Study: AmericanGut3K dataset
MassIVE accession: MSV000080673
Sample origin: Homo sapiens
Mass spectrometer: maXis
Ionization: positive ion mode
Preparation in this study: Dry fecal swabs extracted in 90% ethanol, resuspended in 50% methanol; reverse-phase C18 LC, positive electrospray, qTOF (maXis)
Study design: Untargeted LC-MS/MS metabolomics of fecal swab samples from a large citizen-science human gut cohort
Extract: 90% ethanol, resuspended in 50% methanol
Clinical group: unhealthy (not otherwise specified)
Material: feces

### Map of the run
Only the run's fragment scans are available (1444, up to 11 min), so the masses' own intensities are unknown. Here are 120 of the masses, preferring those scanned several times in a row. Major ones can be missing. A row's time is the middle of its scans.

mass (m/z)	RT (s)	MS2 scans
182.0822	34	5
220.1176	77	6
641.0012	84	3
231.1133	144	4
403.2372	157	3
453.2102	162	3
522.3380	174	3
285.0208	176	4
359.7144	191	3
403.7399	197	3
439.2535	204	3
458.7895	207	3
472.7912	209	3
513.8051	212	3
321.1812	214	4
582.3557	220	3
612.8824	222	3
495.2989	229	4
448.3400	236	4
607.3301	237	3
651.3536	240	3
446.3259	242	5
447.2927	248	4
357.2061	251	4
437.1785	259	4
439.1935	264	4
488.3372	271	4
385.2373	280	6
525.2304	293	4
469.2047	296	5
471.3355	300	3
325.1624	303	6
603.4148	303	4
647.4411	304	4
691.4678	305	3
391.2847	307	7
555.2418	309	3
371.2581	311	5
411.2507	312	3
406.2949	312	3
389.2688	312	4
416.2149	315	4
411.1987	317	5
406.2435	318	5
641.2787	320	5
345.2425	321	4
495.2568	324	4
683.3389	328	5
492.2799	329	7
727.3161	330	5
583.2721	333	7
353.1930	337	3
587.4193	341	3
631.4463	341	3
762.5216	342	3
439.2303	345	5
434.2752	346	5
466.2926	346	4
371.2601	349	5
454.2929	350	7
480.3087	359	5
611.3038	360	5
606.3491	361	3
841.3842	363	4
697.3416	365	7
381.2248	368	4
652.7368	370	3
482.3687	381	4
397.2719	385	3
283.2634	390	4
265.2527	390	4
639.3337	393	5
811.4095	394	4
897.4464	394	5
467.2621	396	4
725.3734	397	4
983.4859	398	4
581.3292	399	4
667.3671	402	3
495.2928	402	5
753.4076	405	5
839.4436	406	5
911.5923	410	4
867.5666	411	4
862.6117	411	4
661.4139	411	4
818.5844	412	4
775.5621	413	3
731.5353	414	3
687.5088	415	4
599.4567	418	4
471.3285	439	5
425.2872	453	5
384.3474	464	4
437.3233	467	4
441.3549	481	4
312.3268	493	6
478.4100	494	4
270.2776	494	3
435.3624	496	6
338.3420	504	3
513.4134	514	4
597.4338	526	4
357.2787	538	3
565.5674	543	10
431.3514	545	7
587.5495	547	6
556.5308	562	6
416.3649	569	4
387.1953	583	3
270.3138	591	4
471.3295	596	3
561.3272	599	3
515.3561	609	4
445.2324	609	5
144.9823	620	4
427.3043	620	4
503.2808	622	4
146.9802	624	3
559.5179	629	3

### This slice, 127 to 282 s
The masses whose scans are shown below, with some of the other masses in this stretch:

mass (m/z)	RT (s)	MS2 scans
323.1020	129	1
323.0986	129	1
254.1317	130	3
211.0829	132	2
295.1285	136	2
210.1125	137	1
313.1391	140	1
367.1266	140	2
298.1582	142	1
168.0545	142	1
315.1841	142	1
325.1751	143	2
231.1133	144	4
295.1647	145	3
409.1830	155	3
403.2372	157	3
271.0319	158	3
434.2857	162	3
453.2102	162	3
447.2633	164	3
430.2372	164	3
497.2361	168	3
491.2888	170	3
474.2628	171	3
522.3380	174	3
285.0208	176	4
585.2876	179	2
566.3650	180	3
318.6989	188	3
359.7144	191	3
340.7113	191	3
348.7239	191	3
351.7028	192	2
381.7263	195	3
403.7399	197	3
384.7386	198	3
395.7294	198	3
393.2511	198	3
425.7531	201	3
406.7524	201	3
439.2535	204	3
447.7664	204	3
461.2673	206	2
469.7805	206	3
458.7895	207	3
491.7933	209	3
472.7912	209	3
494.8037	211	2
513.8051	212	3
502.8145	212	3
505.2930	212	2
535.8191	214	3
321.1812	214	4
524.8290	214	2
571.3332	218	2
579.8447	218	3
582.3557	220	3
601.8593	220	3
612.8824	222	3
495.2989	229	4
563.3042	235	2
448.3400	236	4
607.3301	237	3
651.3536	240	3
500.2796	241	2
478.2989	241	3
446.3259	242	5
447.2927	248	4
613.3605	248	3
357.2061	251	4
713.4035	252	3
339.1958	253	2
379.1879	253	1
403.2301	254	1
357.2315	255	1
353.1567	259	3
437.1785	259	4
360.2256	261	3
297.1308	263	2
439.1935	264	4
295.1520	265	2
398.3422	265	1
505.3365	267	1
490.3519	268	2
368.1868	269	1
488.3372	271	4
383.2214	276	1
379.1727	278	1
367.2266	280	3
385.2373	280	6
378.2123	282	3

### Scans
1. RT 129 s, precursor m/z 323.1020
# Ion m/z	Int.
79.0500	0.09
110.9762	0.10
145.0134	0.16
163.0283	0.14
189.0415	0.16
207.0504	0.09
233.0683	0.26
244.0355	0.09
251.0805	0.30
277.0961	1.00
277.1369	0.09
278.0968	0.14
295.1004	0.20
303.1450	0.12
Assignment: Best ion formula, uncertain: C18H15N2O4+. Confidence 0.62.
Fragment ions: 277.0961 = C17H13N2O2+; 251.0805 = C15H11N2O2+; 233.0683 = C12H11NO4+•; 189.0415 = C10H7NO3+•

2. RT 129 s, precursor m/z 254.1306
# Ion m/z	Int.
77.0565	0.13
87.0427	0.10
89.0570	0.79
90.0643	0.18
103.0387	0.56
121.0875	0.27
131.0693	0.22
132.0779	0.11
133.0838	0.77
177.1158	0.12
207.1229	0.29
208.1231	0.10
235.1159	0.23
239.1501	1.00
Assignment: No confident match or formula.

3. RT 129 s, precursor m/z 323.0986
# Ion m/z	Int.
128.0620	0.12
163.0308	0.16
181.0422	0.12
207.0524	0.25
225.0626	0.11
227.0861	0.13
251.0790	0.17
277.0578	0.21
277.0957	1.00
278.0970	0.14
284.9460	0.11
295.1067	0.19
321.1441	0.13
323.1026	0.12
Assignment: [M+H]+ of C11H19N2O7P; best candidate, uncertain: CC(C)(C)c1onc(OCP(=O)(O)O)c1CC(N)C(=O)O. This scan alone may not settle the call. Confidence 0.52.
Fragment ions: 323.1026 = precursor; 277.0957 = C10H18N2O5P+; 277.0578 = C9H14N2O6P+; 251.0790 = C8H16N2O5P+; 225.0626 = C6H14N2O5P+; 207.0524 = C6H12N2O4P+
Possible structures for C11H19N2O7P [M+H]+ (probability): CC(C)(C)c1onc(OCP(=O)(O)O)c1CC(N)C(=O)O: 52%; other: 48%

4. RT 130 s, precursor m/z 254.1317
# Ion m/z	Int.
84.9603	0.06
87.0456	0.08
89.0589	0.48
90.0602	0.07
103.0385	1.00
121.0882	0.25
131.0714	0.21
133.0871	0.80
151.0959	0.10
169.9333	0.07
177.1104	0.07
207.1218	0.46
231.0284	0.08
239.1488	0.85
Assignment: Unknown.

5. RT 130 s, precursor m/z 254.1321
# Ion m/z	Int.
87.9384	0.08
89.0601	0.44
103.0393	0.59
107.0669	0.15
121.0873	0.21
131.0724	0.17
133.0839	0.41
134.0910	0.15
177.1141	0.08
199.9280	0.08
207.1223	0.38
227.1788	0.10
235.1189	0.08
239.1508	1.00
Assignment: Likely magnesium adduct ion: MgC8H21N3O3Na+. Confidence 0.52.

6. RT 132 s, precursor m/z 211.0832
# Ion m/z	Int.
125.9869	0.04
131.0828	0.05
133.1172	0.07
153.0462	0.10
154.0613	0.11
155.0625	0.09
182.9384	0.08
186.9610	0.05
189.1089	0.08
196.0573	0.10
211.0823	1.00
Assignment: [M+H]+ of C8H10N4O3; best candidate, uncertain: 1,3,7-trimethyluric acid, Cn1c(=O)c2c(nc(O)n2C)n(C)c1=O.

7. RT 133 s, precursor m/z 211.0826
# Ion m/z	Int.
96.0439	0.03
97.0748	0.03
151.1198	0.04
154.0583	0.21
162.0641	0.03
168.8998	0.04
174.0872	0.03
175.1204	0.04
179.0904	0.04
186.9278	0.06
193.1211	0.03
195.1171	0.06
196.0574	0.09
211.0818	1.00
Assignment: Best ion formula, uncertain: C8H11N4O3+.

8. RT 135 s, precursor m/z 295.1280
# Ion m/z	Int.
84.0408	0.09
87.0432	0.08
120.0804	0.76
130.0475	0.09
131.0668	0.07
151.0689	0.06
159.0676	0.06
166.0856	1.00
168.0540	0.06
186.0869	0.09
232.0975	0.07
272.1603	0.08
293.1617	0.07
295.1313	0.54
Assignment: Losses from the precursor: C5H7NO3 to 166.0856. Fragments with one fitting formula: 120.0804 C8H10N+, 87.0432 C4H7O2+. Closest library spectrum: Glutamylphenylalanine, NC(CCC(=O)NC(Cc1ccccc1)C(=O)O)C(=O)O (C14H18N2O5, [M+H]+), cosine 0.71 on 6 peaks; too weak to name it.

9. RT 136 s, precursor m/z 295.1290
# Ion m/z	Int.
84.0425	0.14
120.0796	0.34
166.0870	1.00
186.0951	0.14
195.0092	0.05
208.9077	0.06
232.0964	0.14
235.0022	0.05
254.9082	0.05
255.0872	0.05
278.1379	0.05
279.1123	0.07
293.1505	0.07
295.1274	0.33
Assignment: [M+H]+ of C14H18N2O5; best candidate, uncertain: Glutamylphenylalanine, NC(CCC(=O)NC(Cc1ccccc1)C(=O)O)C(=O)O. Confidence 0.61. Class: Carboxylic acids and derivatives.
Fragment ions: 295.1274 = precursor; 232.0964 = C13H14NO3+; 166.0870 = C9H12NO2+; 120.0796 = C8H10N+
Possible structures for C14H18N2O5 [M+H]+ (probability): Glutamylphenylalanine, NC(CCC(=O)NC(Cc1ccccc1)C(=O)O)C(=O)O: 61%; 4-amino-4-[(1-carboxy-2-phenylethyl)carbamoyl]butanoic acid, NC(CCC(=O)O)C(=O)NC(Cc1ccccc1)C(=O)O: 3%; other: 36%

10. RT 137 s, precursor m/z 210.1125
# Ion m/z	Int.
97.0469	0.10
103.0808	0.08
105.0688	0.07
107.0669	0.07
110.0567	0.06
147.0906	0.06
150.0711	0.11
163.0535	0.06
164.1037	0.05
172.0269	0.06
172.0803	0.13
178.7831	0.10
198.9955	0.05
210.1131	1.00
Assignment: Ion formula C11H16NO3+; adduct and structure open.

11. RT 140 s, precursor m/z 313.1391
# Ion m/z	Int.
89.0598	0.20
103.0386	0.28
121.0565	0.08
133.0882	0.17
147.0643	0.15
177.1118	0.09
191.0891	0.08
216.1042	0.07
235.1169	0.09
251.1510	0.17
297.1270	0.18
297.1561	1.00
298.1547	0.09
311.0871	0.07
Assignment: Ion formula C14H21N2O6+; adduct and structure open. Another ion of the same compound would help confirm this. Some main peaks are unassigned, so the spectrum may be mixed.

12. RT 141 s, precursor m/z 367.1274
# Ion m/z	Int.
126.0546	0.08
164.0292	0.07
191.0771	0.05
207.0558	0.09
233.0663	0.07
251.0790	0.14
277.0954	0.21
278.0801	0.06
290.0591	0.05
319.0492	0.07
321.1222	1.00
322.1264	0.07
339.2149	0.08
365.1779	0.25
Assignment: Best ion formula, uncertain: C20H19N2O5+. This scan alone may not settle the call. Confidence 0.79.
Fragment ions: 321.1222 = C19H17N2O3+; 278.0801 = C17H12NO3+; 277.0954 = C17H13N2O2+; 251.0790 = C12H13NO5+•; 207.0558 = C13H7N2O+; 126.0546 = C6H8NO2+

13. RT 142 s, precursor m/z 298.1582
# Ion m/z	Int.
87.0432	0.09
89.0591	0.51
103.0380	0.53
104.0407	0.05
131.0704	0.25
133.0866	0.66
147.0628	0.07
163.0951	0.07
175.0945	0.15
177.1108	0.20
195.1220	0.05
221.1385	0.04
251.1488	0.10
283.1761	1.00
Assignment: Fragments with one fitting formula: 103.0380 C4H7O3+, 89.0591 C4H9O2+, 87.0432 C4H7O2+.

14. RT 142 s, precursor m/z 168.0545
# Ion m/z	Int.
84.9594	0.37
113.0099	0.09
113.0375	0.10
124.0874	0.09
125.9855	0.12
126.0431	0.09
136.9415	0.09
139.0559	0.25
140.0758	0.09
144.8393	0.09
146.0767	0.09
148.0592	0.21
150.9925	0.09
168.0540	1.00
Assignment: Losses from the precursor: C2H2O to 126.0431. Fragments with one fitting formula: 113.0375 C9H5+.

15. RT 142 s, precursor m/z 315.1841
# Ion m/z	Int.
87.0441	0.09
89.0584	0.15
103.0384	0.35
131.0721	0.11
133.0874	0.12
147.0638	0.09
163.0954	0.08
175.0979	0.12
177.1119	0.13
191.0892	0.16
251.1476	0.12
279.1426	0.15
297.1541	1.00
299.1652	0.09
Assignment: Likely magnesium adduct ion: MgC15H31O3S+. Confidence 0.50.

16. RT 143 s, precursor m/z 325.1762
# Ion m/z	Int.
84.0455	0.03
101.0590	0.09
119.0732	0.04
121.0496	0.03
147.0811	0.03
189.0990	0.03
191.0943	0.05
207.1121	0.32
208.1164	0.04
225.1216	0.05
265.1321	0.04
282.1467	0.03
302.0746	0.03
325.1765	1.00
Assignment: Tentative formulas, best first: C16H25N2O5+, score 0.20.

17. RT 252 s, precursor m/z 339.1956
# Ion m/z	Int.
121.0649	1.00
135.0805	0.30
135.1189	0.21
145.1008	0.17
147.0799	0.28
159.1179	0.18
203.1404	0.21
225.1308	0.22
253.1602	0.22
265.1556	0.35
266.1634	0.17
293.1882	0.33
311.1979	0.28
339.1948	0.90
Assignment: Ion formula C22H27O3+; adduct and structure open. This scan alone may not settle the call. Confidence 0.96.
Fragment ions: 339.1948 = precursor; 311.1979 = C21H27O2+; 293.1882 = C21H25O+; 147.0799 = C10H11O+; 145.1008 = C11H13+; 135.0805 = C9H11O+; 121.0649 = C8H9O+
Possible structures for C22H28O4 [M+H-H2O]+ (probability): CC(C(=O)O)C1CCC2C3CCC4=CC(=O)C=CC4(C)C3C(=O)CC12C: 10%; CC1CC2C3CCC4=CC(=O)C=CC4(C)C3CCC2(C)C1C(=O)C(=O)O: 8%; CC12C=CC(=O)C=C1CCC1C2C(O)CC2(C)C(=CCC(=O)O)CCC12: 7%; CC1CC2C3CCC4=CC(=O)C=CC4(C)C3C(O)CC2(C)C1C(=O)C=O: 6%; CC(C(=O)O)C1CCC2C3CCC4=CC(=O)C=CC4(C)C3CC(=O)C12C (in silico): 3%; other: 66%

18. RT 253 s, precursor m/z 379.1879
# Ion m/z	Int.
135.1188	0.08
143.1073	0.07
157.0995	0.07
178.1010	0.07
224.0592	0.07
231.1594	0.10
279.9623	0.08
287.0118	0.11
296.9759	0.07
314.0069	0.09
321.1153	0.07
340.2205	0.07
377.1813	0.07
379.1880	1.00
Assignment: Best ion formula, uncertain: C22H28NaO4+.

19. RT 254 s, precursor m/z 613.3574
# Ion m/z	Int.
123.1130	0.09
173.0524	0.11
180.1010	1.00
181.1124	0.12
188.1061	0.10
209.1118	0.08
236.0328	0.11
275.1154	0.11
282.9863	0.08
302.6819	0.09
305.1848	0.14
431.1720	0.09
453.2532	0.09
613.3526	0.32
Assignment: Best ion formula, uncertain: C33H49N4O7+. This scan alone may not settle the call. Confidence 0.68.
Fragment ions: 613.3526 = precursor; 453.2532 = C30H33N2O2+; 305.1848 = C17H25N2O3+; 275.1154 = C15H17NO4+•; 209.1118 = C7H17N2O5+; 188.1061 = C12H14NO+; 180.1010 = C10H14NO2+

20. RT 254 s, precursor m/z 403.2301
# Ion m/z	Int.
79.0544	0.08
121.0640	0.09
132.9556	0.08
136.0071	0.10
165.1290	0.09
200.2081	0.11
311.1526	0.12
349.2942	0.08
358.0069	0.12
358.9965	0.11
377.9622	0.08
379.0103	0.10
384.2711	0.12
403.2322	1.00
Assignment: Best ion formula, uncertain: C24H35O3S+. This scan alone may not settle the call.

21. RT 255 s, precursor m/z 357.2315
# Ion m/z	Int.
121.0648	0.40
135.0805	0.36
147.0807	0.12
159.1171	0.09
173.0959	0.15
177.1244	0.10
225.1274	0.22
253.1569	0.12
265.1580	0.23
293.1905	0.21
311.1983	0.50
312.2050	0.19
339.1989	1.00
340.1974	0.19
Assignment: Fragments with one fitting formula: 159.1171 C12H15+, 135.0805 C9H11O+.

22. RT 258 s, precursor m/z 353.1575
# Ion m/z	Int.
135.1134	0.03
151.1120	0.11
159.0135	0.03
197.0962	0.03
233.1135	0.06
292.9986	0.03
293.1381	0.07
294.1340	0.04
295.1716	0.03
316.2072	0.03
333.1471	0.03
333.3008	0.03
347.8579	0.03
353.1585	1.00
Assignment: Best ion formula, uncertain: C16H26NaO7+.

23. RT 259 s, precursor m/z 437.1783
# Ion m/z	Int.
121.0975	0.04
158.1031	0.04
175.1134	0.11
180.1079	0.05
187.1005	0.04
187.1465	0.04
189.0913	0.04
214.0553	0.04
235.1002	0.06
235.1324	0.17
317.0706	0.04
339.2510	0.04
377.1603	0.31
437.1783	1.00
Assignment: Ion formula C20H30NaO9+; adduct and structure open. This scan alone may not settle the call.

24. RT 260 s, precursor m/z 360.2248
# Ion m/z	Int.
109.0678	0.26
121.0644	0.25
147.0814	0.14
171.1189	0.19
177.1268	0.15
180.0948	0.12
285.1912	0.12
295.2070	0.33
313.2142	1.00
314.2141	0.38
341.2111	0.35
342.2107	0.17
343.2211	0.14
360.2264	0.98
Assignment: Losses from the precursor: C2H5NO2 to 285.1912.

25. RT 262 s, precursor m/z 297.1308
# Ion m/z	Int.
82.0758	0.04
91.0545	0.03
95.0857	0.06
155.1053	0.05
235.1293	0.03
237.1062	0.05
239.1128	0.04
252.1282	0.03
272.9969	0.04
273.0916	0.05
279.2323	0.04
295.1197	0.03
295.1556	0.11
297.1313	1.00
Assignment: Ion formula C13H22NaO6+; adduct and structure open. This scan alone may not settle the call.

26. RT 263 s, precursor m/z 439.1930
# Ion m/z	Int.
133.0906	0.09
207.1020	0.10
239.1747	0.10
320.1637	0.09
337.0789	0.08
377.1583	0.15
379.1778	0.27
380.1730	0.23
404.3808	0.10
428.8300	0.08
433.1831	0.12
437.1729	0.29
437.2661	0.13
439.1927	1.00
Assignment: Best ion formula, uncertain: C20H32NaO9+.

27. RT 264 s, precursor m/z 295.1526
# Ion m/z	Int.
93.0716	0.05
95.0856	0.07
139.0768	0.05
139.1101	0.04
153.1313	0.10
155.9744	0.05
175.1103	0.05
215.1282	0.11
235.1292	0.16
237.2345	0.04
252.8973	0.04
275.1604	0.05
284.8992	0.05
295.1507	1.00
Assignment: Best ion formula, uncertain: C14H24NaO5+. This scan alone may not settle the call.

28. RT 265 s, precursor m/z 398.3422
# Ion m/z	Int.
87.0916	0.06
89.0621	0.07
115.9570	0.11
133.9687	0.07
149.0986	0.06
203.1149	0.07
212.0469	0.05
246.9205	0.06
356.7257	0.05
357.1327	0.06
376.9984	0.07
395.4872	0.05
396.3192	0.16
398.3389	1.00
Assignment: Best ion formula, uncertain: C27H44NO+. This scan alone may not settle the call.

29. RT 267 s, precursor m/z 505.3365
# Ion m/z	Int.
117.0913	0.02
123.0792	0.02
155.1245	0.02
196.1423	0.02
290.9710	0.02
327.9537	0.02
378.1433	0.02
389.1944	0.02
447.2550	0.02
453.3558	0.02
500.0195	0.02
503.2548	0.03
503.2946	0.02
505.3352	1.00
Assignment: Best ion formula, uncertain: C26H49O9+. This scan alone may not settle the call.

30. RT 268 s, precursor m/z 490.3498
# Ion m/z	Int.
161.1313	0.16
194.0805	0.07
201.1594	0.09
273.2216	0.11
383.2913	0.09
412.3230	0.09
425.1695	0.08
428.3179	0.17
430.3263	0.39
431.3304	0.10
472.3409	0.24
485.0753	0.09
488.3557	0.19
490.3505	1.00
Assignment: Best ion formula, uncertain: C27H49NNaO5+.

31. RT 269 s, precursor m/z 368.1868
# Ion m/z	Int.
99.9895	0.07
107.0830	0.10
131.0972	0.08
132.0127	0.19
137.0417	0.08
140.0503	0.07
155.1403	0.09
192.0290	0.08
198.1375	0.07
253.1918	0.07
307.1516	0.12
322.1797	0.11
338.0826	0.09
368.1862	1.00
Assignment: Best ion formula, uncertain: C19H30NO4S+. This scan alone may not settle the call.

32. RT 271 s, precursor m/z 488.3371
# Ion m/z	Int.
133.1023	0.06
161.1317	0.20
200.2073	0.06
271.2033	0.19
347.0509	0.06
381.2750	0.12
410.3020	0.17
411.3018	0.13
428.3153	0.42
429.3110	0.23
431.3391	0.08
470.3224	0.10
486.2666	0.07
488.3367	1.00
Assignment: Best ion formula, uncertain: C29H46NO5+.

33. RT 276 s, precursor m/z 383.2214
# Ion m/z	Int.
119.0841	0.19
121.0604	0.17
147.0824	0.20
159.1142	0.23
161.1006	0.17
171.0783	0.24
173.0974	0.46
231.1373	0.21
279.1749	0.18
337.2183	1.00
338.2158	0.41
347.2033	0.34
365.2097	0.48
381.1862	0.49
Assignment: Ion formula C24H31O4+; adduct and structure open. This scan alone may not settle the call. Some main peaks are unassigned, so the spectrum may be mixed.

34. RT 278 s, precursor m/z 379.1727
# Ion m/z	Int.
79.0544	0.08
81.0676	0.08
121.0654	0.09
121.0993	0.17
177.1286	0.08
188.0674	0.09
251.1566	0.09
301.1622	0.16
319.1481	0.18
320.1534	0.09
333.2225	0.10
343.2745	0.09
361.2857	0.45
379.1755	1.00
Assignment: Ion formula C20H27O7+; adduct and structure open. This scan alone may not settle the call.

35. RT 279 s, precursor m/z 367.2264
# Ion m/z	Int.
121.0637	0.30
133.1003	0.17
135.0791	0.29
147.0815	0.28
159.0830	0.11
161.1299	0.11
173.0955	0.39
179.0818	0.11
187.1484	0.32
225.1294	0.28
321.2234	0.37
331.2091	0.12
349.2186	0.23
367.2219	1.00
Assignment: Fragments with one fitting formula: 133.1003 C10H13+.

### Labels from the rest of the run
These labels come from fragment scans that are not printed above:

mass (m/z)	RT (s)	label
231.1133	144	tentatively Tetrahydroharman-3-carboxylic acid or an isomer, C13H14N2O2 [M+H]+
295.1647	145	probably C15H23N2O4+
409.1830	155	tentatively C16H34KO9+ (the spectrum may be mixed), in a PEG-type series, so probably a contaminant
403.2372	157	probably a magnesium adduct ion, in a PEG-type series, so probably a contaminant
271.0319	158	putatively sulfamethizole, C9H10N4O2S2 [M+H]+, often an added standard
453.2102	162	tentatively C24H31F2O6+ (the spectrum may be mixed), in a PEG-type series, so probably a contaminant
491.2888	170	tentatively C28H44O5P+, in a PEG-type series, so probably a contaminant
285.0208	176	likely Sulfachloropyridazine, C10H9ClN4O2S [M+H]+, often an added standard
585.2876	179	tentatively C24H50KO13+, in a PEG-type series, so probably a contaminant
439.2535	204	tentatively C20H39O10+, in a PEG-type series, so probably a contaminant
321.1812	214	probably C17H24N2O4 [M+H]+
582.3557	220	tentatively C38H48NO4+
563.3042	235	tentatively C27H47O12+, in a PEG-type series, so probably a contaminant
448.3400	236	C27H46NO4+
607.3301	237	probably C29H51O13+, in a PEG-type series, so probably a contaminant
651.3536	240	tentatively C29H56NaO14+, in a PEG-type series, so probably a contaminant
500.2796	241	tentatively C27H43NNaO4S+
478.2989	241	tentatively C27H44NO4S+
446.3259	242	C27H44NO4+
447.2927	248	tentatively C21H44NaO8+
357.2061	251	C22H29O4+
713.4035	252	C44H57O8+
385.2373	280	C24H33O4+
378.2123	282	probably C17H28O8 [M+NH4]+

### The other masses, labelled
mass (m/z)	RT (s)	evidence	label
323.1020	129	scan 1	tentatively C18H15N2O4+
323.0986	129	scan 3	tentatively CC(C)(C)c1onc(OCP(=O)(O)O)c1CC(N)C(=O)O, C11H19N2O7P [M+H]+
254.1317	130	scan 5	probably a magnesium adduct ion, in a PEG-type series, so probably a contaminant
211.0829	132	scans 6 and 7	tentatively 1,3,7-trimethyluric acid, C8H10N4O3 [M+H]+
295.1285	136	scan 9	tentatively Glutamylphenylalanine, C14H18N2O5 [M+H]+
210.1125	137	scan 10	probably C11H16NO3+
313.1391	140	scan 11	probably C14H21N2O6+ (the spectrum may be mixed)
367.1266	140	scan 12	tentatively C20H19N2O5+
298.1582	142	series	likely an ethoxylated polymer, one of a series 44.026 Da apart in neutral mass
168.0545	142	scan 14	unknown
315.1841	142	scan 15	probably a magnesium adduct ion, in a PEG-type series, so probably a contaminant
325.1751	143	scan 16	unknown
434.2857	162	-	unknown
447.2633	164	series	likely an ethoxylated polymer, one of a series 44.026 Da apart in neutral mass
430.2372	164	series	likely an ethoxylated polymer, one of a series 44.026 Da apart in neutral mass
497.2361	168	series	likely an ethoxylated polymer, one of a series 44.026 Da apart in neutral mass
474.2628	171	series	likely an ethoxylated polymer, one of a series 44.026 Da apart in neutral mass
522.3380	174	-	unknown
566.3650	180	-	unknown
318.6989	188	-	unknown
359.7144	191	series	likely an ethoxylated polymer, one of a series 44.026 Da apart in neutral mass
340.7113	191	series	likely an ethoxylated polymer, one of a series 44.026 Da apart in neutral mass
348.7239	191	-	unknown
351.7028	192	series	likely an ethoxylated polymer, one of a series 44.026 Da apart in neutral mass
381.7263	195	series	likely an ethoxylated polymer, one of a series 44.026 Da apart in neutral mass
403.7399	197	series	likely an ethoxylated polymer, one of a series 44.026 Da apart in neutral mass
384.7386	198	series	likely an ethoxylated polymer, one of a series 44.026 Da apart in neutral mass
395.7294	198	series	likely an ethoxylated polymer, one of a series 44.026 Da apart in neutral mass
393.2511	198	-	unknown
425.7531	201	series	likely an ethoxylated polymer, one of a series 44.026 Da apart in neutral mass
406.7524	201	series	likely an ethoxylated polymer, one of a series 44.026 Da apart in neutral mass
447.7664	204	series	likely an ethoxylated polymer, one of a series 44.026 Da apart in neutral mass
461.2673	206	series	likely an ethoxylated polymer, one of a series 44.026 Da apart in neutral mass
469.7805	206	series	likely an ethoxylated polymer, one of a series 44.026 Da apart in neutral mass
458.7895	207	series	likely an ethoxylated polymer, one of a series 44.026 Da apart in neutral mass
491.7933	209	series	likely an ethoxylated polymer, one of a series 44.026 Da apart in neutral mass
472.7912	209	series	likely an ethoxylated polymer, one of a series 44.026 Da apart in neutral mass
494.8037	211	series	likely an ethoxylated polymer, one of a series 44.026 Da apart in neutral mass
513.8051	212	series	likely an ethoxylated polymer, one of a series 44.026 Da apart in neutral mass
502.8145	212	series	likely an ethoxylated polymer, one of a series 44.026 Da apart in neutral mass
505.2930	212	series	likely an ethoxylated polymer, one of a series 44.026 Da apart in neutral mass
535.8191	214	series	likely an ethoxylated polymer, one of a series 44.026 Da apart in neutral mass
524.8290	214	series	likely an ethoxylated polymer, one of a series 44.026 Da apart in neutral mass
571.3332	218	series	likely an ethoxylated polymer, one of a series 44.026 Da apart in neutral mass
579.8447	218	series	likely an ethoxylated polymer, one of a series 44.026 Da apart in neutral mass
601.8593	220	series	likely an ethoxylated polymer, one of a series 44.026 Da apart in neutral mass
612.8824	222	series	likely an ethoxylated polymer, one of a series 44.026 Da apart in neutral mass
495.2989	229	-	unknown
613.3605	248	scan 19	tentatively C33H49N4O7+
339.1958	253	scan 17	probably C22H27O3+
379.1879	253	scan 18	tentatively C22H28NaO4+
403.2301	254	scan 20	tentatively C24H35O3S+
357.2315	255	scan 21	unknown
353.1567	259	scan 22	tentatively C16H26NaO7+
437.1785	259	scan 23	probably C20H30NaO9+
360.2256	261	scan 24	unknown
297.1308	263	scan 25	probably C13H22NaO6+
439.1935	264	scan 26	tentatively C20H32NaO9+
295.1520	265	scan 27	tentatively C14H24NaO5+
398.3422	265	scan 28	tentatively C27H44NO+
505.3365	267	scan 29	tentatively C26H49O9+
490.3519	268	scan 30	tentatively C27H49NNaO5+
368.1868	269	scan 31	tentatively C19H30NO4S+
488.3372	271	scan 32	tentatively C29H46NO5+
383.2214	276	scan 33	probably C24H31O4+ (the spectrum may be mixed)
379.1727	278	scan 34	probably C20H27O7+
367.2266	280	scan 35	unknown